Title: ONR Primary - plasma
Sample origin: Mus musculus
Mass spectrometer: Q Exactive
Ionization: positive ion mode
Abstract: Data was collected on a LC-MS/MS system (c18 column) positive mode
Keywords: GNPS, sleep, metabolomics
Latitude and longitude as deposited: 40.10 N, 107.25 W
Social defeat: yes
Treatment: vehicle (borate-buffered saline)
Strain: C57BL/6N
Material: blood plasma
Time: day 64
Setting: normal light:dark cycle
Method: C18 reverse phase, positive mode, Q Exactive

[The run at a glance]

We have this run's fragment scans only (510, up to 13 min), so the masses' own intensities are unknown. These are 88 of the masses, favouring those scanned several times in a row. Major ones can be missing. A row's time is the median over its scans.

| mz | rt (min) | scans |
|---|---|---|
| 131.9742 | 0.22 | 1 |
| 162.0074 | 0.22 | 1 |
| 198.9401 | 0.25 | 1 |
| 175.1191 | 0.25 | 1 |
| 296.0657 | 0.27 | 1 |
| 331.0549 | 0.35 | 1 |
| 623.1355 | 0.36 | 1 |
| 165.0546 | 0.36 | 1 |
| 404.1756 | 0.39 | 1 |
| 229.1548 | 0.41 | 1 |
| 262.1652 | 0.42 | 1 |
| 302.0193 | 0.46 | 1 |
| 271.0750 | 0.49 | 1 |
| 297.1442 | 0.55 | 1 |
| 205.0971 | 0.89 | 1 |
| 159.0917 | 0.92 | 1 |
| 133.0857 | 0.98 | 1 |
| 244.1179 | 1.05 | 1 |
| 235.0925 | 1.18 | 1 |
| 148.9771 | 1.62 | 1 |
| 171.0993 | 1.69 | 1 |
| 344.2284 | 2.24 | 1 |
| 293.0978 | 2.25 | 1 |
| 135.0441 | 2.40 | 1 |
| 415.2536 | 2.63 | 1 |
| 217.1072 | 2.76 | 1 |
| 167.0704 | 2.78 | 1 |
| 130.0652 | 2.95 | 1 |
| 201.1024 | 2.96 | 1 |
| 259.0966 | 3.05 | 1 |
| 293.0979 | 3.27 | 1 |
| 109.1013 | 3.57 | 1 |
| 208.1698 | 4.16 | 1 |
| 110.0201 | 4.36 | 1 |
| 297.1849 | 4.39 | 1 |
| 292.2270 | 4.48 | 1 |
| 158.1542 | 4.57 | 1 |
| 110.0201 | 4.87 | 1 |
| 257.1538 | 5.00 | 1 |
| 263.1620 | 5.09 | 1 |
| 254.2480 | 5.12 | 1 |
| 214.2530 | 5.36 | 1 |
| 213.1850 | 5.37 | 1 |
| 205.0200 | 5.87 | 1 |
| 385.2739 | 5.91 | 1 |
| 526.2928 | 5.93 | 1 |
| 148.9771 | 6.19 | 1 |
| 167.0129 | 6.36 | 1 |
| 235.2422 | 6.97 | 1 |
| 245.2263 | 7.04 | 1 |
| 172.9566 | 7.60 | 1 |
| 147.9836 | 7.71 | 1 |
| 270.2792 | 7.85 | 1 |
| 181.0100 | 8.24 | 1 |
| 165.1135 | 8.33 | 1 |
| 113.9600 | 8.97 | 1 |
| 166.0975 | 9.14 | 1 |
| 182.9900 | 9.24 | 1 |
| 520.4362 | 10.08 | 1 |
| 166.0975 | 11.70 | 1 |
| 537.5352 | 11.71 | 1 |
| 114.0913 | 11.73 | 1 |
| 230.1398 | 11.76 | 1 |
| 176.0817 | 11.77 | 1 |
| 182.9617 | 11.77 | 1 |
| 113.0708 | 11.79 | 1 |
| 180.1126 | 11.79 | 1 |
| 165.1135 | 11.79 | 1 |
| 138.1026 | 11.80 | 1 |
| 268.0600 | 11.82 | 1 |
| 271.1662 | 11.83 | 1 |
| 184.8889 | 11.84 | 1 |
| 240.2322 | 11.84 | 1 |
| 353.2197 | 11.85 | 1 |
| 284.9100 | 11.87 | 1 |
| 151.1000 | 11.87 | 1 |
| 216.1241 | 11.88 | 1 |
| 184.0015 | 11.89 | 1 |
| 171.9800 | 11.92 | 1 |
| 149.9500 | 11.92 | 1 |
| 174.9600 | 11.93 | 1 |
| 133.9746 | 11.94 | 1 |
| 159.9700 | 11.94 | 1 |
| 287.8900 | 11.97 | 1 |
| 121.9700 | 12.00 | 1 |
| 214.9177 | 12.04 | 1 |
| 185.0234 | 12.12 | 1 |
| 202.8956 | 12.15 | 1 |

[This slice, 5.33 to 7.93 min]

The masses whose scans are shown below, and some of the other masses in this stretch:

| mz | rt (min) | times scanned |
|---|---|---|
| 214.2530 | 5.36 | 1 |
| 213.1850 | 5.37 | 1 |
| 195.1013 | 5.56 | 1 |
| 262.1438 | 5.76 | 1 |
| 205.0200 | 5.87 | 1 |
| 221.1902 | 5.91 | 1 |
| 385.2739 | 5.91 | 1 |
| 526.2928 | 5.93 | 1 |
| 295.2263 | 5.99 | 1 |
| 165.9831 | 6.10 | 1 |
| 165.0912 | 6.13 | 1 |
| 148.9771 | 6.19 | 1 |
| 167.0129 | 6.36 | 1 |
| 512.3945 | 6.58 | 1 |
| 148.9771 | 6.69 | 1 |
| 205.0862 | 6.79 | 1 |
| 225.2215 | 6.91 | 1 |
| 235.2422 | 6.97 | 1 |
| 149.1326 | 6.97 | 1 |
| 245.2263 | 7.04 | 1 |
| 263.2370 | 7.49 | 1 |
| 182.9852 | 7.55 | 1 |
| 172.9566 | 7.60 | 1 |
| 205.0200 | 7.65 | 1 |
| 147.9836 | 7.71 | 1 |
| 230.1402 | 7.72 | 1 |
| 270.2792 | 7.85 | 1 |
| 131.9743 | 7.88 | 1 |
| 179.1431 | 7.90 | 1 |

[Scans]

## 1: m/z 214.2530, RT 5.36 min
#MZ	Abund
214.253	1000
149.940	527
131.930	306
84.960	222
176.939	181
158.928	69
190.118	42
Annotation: Tentative composition C14H32N+. This scan alone may not settle the call. Much of the strong signal is not assigned to this ion.

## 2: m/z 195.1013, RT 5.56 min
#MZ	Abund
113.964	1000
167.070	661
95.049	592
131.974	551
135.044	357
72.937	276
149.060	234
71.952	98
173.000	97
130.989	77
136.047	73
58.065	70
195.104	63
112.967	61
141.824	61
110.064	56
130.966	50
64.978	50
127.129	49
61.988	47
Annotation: C11H15O3+; most likely C11H14O3 as [M+H]+. No structure assigned. (p = 0.80). Likely class: Benzene and substituted derivatives.
Peak formulas, by exact mass: 95.049 C6H7O+; 135.044 C8H7O2+ (C3H8O lost); 149.060 C9H9O2+ (C2H6O lost); 167.070 C9H11O3+ (C2H4 lost); 195.104 precursor
Chance of each structure for C11H14O3 [M+H]+: 44% Ethyl 4-ethoxybenzoate, CCOC(=O)c1ccc(OCC)cc1; 56% something else

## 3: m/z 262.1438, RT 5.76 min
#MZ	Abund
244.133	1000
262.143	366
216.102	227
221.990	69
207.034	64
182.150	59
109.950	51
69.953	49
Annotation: C15H20NO3+; most likely C15H19NO3 as [M+H]+. No structure assigned. (p = 0.70).
Peak formulas, by exact mass: 216.102 C13H14NO2+ (C2H6O lost); 244.133 C15H18NO2+ (H2O lost); 262.143 precursor
Chance of each structure for C15H19NO3 [M+H]+: 40% CCN(CC)c1ccc2c(C)c(CO)c(=O)oc2c1; 4% CCN(CC)c1ccc2cc(C(C)O)c(=O)oc2c1 (in silico); 56% something else

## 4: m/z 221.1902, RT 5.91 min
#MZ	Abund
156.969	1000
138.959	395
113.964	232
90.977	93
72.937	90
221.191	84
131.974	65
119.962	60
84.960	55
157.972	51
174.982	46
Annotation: Likely inorganic or metal-containing ion. (p = 0.80)

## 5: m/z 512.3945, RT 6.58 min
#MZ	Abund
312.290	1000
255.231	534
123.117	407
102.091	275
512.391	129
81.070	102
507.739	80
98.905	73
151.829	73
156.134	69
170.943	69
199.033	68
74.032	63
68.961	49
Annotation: C29H54NO6+; most likely C29H53NO6 as [M+H]+. No structure assigned. (p = 0.75).
Peak formulas, by exact mass: 81.070 C6H9+; 102.091 C5H12NO+; 123.117 C9H15+; 255.231 C16H31O2+; 312.290 C19H38NO2+; 512.391 precursor
Chance of each structure for C29H53NO6 [M+H]+: 17% CCCCCCCCCCCCCC(=O)OCCN1C(C)(C)CC(OC(=O)CCC(=O)O)CC1(C)C (in silico); 83% something else

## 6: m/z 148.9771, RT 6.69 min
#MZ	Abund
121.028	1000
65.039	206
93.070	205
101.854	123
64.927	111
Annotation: No annotation.

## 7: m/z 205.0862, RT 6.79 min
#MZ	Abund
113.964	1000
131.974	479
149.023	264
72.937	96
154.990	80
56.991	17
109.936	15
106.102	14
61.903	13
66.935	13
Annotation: Tentative composition C12H13O3+. This spectrum alone may not be enough to confirm it. Much of the strong signal is not assigned to this ion.

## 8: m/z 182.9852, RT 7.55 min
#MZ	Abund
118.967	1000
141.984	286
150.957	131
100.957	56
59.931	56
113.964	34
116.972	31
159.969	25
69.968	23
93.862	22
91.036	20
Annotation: Likely inorganic or metal-containing ion. (p = 0.80)

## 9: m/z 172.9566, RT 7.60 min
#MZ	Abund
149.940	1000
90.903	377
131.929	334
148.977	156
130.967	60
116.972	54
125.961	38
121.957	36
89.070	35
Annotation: Likely inorganic or metal-containing ion. (p = 0.80)

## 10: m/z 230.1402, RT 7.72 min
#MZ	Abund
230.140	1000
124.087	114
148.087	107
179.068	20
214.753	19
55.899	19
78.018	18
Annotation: Ion formula C12H16N5+; adduct and structure open. This scan alone may not settle the call. (p = 0.98).
Peak formulas, by exact mass: 124.087 C6H10N3+; 148.087 C8H10N3+ (C4H6N2 lost); 230.140 precursor

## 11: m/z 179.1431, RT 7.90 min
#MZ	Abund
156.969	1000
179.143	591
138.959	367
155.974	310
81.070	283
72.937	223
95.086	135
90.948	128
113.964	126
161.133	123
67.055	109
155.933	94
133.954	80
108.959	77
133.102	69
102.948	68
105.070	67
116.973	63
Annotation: C12H19O+; most likely C12H18O as [M+H]+. No structure assigned. Much of the strong signal is not assigned to this ion.

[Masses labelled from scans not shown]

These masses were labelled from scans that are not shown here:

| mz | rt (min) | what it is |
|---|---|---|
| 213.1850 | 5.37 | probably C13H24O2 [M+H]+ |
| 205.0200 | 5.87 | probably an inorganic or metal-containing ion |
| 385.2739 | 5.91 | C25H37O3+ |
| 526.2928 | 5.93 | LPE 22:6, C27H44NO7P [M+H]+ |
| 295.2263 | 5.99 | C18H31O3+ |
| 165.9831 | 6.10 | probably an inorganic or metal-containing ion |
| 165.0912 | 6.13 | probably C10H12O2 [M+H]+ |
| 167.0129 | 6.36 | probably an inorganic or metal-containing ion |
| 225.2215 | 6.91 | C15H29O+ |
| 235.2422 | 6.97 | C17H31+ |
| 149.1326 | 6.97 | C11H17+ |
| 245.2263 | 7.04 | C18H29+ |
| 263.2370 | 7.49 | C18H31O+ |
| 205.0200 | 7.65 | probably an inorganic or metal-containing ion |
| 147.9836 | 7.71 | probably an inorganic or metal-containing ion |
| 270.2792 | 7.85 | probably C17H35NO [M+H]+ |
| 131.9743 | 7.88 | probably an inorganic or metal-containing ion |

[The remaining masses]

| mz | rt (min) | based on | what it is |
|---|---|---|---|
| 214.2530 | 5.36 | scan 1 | tentatively C14H32N+ (the spectrum may be mixed) |
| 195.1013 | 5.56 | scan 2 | probably C11H14O3 [M+H]+ |
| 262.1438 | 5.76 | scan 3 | probably C15H19NO3 [M+H]+ |
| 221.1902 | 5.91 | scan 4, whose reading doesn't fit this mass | no label |
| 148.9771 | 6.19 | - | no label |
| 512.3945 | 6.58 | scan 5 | probably C29H53NO6 [M+H]+ |
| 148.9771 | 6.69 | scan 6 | no label |
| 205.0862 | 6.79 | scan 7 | tentatively C12H13O3+ (the spectrum may be mixed) |
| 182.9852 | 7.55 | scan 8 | probably an inorganic or metal-containing ion |
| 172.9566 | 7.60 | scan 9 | probably an inorganic or metal-containing ion |
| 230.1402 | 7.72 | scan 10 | probably C12H16N5+ |
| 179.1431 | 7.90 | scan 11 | probably C12H18O [M+H]+ (the spectrum may be mixed) |